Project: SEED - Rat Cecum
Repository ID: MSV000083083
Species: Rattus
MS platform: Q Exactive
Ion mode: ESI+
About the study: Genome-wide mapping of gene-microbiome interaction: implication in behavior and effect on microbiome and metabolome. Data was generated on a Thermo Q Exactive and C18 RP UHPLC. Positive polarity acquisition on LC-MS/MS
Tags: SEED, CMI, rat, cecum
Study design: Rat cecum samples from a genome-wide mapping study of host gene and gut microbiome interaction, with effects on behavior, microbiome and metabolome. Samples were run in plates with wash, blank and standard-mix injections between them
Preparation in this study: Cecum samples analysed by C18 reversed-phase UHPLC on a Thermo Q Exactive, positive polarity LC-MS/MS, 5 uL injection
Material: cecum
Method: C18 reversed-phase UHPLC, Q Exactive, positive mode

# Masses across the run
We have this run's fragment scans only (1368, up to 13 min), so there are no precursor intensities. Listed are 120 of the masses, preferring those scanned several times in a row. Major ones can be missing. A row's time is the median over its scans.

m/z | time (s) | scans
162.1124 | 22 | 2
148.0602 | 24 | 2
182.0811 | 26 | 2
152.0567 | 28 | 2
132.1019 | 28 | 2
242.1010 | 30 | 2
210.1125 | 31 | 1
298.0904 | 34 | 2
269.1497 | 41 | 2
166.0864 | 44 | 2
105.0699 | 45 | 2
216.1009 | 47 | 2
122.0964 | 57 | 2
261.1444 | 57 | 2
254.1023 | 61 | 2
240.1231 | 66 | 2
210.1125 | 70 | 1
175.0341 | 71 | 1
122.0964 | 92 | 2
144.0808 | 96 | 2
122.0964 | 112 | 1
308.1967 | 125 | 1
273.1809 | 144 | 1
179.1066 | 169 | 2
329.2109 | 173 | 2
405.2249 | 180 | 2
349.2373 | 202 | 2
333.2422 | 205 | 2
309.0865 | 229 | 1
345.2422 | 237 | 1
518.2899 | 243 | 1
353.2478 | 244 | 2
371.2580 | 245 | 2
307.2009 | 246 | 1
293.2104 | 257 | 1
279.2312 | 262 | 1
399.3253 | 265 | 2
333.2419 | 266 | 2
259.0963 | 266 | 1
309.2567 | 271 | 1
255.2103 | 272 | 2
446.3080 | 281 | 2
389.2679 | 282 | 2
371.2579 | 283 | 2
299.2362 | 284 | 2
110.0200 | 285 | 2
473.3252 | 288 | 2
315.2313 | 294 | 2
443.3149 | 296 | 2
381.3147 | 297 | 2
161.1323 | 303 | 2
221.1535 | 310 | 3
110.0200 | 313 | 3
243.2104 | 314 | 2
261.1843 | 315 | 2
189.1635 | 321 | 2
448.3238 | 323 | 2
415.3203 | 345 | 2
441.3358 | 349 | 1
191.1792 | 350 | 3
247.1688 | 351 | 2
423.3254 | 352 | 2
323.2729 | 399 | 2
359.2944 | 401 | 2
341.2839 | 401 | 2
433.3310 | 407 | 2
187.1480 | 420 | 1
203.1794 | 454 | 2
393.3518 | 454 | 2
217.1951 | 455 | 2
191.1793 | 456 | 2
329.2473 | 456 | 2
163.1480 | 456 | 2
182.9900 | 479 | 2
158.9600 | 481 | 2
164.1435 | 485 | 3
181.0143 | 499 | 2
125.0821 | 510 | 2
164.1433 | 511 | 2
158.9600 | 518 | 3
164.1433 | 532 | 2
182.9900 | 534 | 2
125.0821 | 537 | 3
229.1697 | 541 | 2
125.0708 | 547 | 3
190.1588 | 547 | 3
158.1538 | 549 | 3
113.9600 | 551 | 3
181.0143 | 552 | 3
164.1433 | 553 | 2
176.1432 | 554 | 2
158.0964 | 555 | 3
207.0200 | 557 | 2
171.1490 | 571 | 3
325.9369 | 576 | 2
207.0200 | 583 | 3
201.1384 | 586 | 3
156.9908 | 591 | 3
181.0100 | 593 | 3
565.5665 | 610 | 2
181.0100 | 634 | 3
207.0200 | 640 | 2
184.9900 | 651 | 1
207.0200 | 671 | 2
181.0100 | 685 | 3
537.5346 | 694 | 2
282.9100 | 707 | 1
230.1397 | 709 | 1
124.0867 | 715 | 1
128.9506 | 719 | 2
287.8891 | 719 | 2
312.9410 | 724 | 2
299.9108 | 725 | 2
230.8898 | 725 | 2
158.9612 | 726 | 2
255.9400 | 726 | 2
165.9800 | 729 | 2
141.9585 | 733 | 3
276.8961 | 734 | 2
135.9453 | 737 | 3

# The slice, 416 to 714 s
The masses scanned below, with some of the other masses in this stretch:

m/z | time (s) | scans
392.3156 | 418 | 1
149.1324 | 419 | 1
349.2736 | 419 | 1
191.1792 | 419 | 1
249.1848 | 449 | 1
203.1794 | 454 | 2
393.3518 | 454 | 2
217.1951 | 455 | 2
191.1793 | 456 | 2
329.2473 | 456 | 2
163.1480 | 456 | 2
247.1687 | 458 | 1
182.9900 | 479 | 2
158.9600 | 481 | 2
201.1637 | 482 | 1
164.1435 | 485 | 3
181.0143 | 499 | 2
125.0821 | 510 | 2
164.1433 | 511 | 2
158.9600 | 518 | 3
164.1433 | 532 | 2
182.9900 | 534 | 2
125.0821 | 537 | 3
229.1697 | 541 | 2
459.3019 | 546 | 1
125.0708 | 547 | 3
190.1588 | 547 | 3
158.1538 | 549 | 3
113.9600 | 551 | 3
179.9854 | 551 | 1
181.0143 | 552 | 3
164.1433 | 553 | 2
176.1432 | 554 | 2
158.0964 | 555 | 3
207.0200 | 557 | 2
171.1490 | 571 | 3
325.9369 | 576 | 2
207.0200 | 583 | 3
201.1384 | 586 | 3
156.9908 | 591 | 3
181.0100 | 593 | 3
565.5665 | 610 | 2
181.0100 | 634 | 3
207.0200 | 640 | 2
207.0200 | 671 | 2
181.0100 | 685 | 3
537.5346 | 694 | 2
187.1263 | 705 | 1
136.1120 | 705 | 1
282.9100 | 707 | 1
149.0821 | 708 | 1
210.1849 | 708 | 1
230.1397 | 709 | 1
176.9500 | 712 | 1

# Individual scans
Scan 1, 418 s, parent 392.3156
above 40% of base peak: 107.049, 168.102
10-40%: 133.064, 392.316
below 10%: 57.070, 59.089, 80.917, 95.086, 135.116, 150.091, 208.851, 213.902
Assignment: Ion C24H42NO3+, likely [M+H]+ of C24H41NO3; structure open.
Fragment ions: 107.049 C7H7O+; 133.064 C9H9O+; 150.091 C9H12NO+; 168.102 C9H14NO2+; 392.316 C24H42NO3+ (precursor)
Candidates for C24H41NO3 [M+H]+, with the chance of each: CCCCCCCCCCCCCCC(=O)NC(CO)Cc1ccc(O)cc1 (in silico) 0.16; other 0.84

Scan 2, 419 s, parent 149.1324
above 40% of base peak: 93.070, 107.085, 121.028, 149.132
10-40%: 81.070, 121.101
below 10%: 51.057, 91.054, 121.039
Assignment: Ion formula C11H17+; adduct and structure open.
Fragment ions: 81.070 C6H9+ (loss of C5H8); 91.054 C7H7+ (loss of C4H10); 93.070 C7H9+ (loss of C4H8); 107.085 C8H11+ (loss of C3H6); 121.101 C9H13+ (loss of C2H4); 149.132 C11H17+ (precursor)

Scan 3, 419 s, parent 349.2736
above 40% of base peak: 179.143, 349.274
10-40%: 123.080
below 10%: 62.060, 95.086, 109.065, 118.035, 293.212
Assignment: Ion C22H37O3+, likely [M+H]+ of C22H36O3; structure open.
Fragment ions: 95.086 C7H11+; 109.065 C7H9O+; 123.080 C8H11O+; 179.143 C12H19O+ (loss of C10H18O2); 349.274 C22H37O3+ (precursor)
Candidates for C22H36O3 [M+H]+, with the chance of each: 12,15-Epoxy-13,14-dimethyleicosa-10,12,14-trienoic acid, CCCCCc1oc(C=CCCCCCCCCC(=O)O)c(C)c1C 0.50; 10-(4-octylfuran-3-yl)dec-8-enoic acid, CCCCCCCCc1cocc1CC=CCCCCCCC(=O)O 0.04; other 0.46

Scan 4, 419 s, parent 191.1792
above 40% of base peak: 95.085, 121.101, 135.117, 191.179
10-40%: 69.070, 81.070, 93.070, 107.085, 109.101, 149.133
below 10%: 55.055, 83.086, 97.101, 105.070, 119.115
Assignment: Ion formula C14H23+; adduct and structure open.
Fragment ions: 55.055 C4H7+ (loss of C10H16); 69.070 C5H9+ (loss of C9H14); 81.070 C6H9+ (loss of C8H14); 83.086 C6H11+ (loss of C8H12); 93.070 C7H9+ (loss of C7H14); 95.085 C7H11+ (loss of C7H12); 97.101 C7H13+ (loss of C7H10); 105.070 C8H9+ (loss of C6H14); 107.085 C8H11+ (loss of C6H12); 109.101 C8H13+ (loss of C6H10); 121.101 C9H13+ (loss of C5H10); 135.117 C10H15+ (loss of C4H8); 149.133 C11H17+ (loss of C3H6); 191.179 C14H23+ (precursor)

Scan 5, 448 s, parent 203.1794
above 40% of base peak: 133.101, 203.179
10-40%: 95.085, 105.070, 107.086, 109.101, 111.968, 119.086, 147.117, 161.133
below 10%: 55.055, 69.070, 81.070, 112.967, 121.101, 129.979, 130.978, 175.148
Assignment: Ion formula C15H23+; adduct and structure open.
Fragment ions: 55.055 C4H7+ (loss of C11H16); 69.070 C5H9+ (loss of C10H14); 81.070 C6H9+ (loss of C9H14); 95.085 C7H11+ (loss of C8H12); 105.070 C8H9+ (loss of C7H14); 107.086 C8H11+ (loss of C7H12); 109.101 C8H13+ (loss of C7H10); 119.086 C9H11+ (loss of C6H12); 121.101 C9H13+ (loss of C6H10); 133.101 C10H13+ (loss of C5H10); 147.117 C11H15+ (loss of C4H8); 161.133 C12H17+ (loss of C3H6); 175.148 C13H19+ (loss of C2H4); 203.179 C15H23+ (precursor)

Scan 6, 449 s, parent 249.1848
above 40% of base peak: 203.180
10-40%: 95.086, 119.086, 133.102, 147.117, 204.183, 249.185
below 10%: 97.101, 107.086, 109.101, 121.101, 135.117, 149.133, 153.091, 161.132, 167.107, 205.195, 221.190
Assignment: Ion C16H25O2+, likely [M+H]+ of C16H24O2; structure open.
Fragment ions: 95.086 C7H11+ (loss of C9H14O2); 107.086 C8H11+ (loss of C8H14O2); 109.101 C8H13+ (loss of C8H12O2); 119.086 C9H11+ (loss of C7H14O2); 133.102 C10H13+ (loss of C6H12O2); 147.117 C11H15+ (loss of C5H10O2); 203.180 C15H23+ (loss of CH2O2); 249.185 C16H25O2+ (precursor)

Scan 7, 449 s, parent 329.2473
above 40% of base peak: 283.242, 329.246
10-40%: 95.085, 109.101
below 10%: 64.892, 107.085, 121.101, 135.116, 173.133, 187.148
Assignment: Ion formula C22H33O2+; adduct and structure open.
Fragment ions: 95.085 C7H11+; 107.085 C8H11+; 109.101 C8H13+; 121.101 C9H13+; 135.116 C10H15+ (loss of C12H18O2); 173.133 C13H17+ (loss of C9H16O2); 187.148 C14H19+ (loss of C8H14O2); 283.242 C21H31+ (loss of CH2O2); 329.246 C22H33O2+ (precursor)

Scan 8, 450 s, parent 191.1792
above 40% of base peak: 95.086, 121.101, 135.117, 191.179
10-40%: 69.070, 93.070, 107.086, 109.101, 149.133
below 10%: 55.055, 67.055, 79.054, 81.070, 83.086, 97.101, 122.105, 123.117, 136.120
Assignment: Ion formula C14H23+; adduct and structure open.
Fragment ions: 55.055 C4H7+ (loss of C10H16); 69.070 C5H9+ (loss of C9H14); 79.054 C6H7+ (loss of C8H16); 81.070 C6H9+ (loss of C8H14); 83.086 C6H11+ (loss of C8H12); 93.070 C7H9+ (loss of C7H14); 95.086 C7H11+ (loss of C7H12); 97.101 C7H13+ (loss of C7H10); 107.086 C8H11+ (loss of C6H12); 109.101 C8H13+ (loss of C6H10); 121.101 C9H13+ (loss of C5H10); 123.117 C9H15+ (loss of C5H8); 135.117 C10H15+ (loss of C4H8); 149.133 C11H17+ (loss of C3H6); 191.179 C14H23+ (precursor)

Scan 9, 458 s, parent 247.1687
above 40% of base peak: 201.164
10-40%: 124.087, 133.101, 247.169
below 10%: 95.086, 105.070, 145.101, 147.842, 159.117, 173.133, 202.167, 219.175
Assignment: Ion C16H23O2+, likely [M+H]+ of C16H22O2; structure open.
Fragment ions: 133.101 C10H13+ (loss of C6H10O2); 201.164 C15H21+ (loss of CH2O2); 247.169 C16H23O2+ (precursor)
Candidates for C16H22O2 [M+H]+, with the chance of each: 2-[4-[(1R,2R)-2-methylcyclohexyl]phenyl]propanoic acid, CC(C(=O)O)c1ccc(C2CCCCC2C)cc1 0.12; other 0.88

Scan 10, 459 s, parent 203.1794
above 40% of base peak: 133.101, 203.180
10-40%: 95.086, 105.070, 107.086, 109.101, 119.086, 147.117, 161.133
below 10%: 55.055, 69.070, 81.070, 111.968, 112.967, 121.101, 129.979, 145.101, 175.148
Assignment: Ion formula C15H23+; adduct and structure open.
Fragment ions: 55.055 C4H7+ (loss of C11H16); 69.070 C5H9+ (loss of C10H14); 81.070 C6H9+ (loss of C9H14); 95.086 C7H11+ (loss of C8H12); 105.070 C8H9+ (loss of C7H14); 107.086 C8H11+ (loss of C7H12); 109.101 C8H13+ (loss of C7H10); 119.086 C9H11+ (loss of C6H12); 121.101 C9H13+ (loss of C6H10); 133.101 C10H13+ (loss of C5H10); 145.101 C11H13+ (loss of C4H10); 147.117 C11H15+ (loss of C4H8); 161.133 C12H17+ (loss of C3H6); 175.148 C13H19+ (loss of C2H4); 203.180 C15H23+ (precursor)

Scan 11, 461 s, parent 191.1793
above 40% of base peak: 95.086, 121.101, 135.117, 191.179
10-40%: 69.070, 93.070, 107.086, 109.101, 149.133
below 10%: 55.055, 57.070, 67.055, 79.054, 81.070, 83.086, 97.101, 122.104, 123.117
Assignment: Ion formula C14H23+; adduct and structure open.
Fragment ions: 55.055 C4H7+ (loss of C10H16); 57.070 C4H9+ (loss of C10H14); 67.055 C5H7+ (loss of C9H16); 69.070 C5H9+ (loss of C9H14); 79.054 C6H7+ (loss of C8H16); 81.070 C6H9+ (loss of C8H14); 83.086 C6H11+ (loss of C8H12); 93.070 C7H9+ (loss of C7H14); 95.086 C7H11+ (loss of C7H12); 97.101 C7H13+ (loss of C7H10); 107.086 C8H11+ (loss of C6H12); 109.101 C8H13+ (loss of C6H10); 121.101 C9H13+ (loss of C5H10); 123.117 C9H15+ (loss of C5H8); 135.117 C10H15+ (loss of C4H8); 149.133 C11H17+ (loss of C3H6); 191.179 C14H23+ (precursor)

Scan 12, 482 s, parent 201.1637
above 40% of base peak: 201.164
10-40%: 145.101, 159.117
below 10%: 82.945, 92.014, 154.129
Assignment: Ion formula C15H21+; adduct and structure open.
Fragment ions: 145.101 C11H13+ (loss of C4H8); 159.117 C12H15+ (loss of C3H6); 201.164 C15H21+ (precursor)

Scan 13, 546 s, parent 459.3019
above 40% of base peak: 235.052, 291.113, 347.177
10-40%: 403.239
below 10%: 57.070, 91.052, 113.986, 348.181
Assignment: Ion C28H44O3P+, likely [M+H]+ of C28H43O3P; structure open.
Fragment ions: 57.070 C4H9+; 235.052 C12H12O3P+; 291.113 C16H20O3P+ (loss of C12H24); 347.177 C20H28O3P+ (loss of C8H16); 403.239 C24H36O3P+ (loss of C4H8)
Candidates for C28H43O3P [M+H]+, with the chance of each: bis(2,4-ditert-butylphenyl) hydrogen phosphite, CC(C)(C)c1ccc(OP(O)Oc2ccc(C(C)(C)C)cc2C(C)(C)C)c(C(C)(C)C)c1 0.49; bis(3,5-ditert-butylphenyl) hydrogen phosphite, CC(C)(C)c1cc(OP(O)Oc2cc(C(C)(C)C)cc(C(C)(C)C)c2)cc(C(C)(C)C)c1 0.03; bis(3,4-ditert-butylphenyl) hydrogen phosphite, CC(C)(C)c1ccc(OP(O)Oc2ccc(C(C)(C)C)c(C(C)(C)C)c2)cc1C(C)(C)C 0.03; other 0.45

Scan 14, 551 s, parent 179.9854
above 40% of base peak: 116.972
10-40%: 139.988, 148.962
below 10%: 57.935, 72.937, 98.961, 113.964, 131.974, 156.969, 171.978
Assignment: Reads as iron adduct ion (FeC5H6N3O+).

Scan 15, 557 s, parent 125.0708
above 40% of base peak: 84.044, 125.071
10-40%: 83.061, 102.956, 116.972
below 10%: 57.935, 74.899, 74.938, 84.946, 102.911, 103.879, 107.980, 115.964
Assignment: Ion formula C6H9N2O+; adduct and structure open.
Fragment ions: 83.061 C4H7N2+ (loss of C2H2O); 84.044 C4H6NO+ (loss of C2H3N); 125.071 C6H9N2O+ (precursor)

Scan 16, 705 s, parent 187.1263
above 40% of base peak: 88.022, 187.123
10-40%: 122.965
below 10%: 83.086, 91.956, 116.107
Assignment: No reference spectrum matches. No confident formula. Fragments with one fitting formula: 83.086 C6H11+.

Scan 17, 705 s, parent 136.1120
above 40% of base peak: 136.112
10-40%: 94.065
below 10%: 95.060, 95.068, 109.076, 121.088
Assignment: Ion formula C9H14N+; adduct and structure open.
Fragment ions: 94.065 C6H8N+ (loss of C3H6); 121.088 C8H11N+•; 136.112 C9H14N+ (precursor)

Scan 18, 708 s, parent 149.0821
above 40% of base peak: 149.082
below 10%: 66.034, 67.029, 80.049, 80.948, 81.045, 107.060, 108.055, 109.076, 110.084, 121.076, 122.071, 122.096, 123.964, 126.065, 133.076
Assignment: Ion formula C7H9N4+; adduct and structure open.
Fragment ions: 66.034 C4H4N+ (loss of C3H5N3); 67.029 C3H3N2+ (loss of C4H6N2); 80.049 C5H6N+ (loss of C2H3N3); 81.045 C4H5N2+ (loss of C3H4N2); 107.060 C6H7N2+ (loss of CH2N2); 108.055 C5H6N3+ (loss of C2H3N); 109.076 C6H9N2+ (loss of CN2); 122.071 C6H8N3+ (loss of HCN); 149.082 C7H9N4+ (precursor)

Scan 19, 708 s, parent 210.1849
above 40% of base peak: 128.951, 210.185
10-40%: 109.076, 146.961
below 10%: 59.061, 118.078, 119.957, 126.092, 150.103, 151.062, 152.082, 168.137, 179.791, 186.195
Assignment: Tentative composition C13H24NO+. Another ion of the same compound would help confirm this.

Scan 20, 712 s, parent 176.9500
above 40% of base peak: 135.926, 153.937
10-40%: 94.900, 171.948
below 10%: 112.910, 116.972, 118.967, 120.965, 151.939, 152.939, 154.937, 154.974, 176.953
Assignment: Likely inorganic or metal-containing ion.

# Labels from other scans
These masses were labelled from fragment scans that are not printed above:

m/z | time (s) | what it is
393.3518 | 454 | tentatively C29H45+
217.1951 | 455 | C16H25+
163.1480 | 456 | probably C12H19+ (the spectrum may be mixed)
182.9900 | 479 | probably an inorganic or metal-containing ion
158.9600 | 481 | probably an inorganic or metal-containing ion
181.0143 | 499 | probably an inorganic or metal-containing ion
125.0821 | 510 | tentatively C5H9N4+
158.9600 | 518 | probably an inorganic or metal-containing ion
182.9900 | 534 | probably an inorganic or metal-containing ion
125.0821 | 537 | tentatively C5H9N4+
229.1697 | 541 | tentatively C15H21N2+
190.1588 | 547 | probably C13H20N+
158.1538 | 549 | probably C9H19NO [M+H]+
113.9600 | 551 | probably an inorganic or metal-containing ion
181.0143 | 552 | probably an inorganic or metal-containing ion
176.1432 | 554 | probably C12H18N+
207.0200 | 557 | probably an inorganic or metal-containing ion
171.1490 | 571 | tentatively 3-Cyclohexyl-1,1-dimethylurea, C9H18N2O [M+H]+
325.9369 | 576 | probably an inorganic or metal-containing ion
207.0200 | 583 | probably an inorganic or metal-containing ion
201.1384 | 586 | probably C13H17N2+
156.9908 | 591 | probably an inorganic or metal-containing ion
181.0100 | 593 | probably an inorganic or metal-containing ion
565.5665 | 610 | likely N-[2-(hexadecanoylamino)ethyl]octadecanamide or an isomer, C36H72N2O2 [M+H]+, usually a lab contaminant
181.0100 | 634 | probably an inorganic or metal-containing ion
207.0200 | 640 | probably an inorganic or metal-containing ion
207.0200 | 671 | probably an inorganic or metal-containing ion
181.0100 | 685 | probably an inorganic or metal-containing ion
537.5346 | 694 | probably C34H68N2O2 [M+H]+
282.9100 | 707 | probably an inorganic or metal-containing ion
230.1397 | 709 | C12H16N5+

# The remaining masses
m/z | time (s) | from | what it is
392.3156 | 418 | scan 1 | probably C24H41NO3 [M+H]+
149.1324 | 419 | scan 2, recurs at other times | C11H17+ (perhaps background, or a peak's tail)
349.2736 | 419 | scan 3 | probably C22H36O3 [M+H]+
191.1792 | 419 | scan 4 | C14H23+
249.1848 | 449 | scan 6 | probably C16H24O2 [M+H]+
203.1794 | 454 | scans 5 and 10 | C15H23+
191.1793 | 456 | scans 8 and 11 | C14H23+
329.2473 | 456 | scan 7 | C22H33O2+
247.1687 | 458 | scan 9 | probably C16H22O2 [M+H]+
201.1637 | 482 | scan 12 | C15H21+
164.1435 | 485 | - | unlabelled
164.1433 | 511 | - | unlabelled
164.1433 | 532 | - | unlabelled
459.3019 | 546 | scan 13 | probably C28H43O3P [M+H]+
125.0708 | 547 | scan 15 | C6H9N2O+
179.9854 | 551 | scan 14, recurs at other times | probably an iron adduct ion (perhaps background, or a peak's tail)
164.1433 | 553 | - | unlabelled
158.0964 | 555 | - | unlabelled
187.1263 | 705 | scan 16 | unlabelled
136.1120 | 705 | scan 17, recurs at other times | C9H14N+ (perhaps background, or a peak's tail)
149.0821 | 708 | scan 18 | C7H9N4+
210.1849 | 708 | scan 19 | tentatively C13H24NO+
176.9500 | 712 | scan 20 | probably an inorganic or metal-containing ion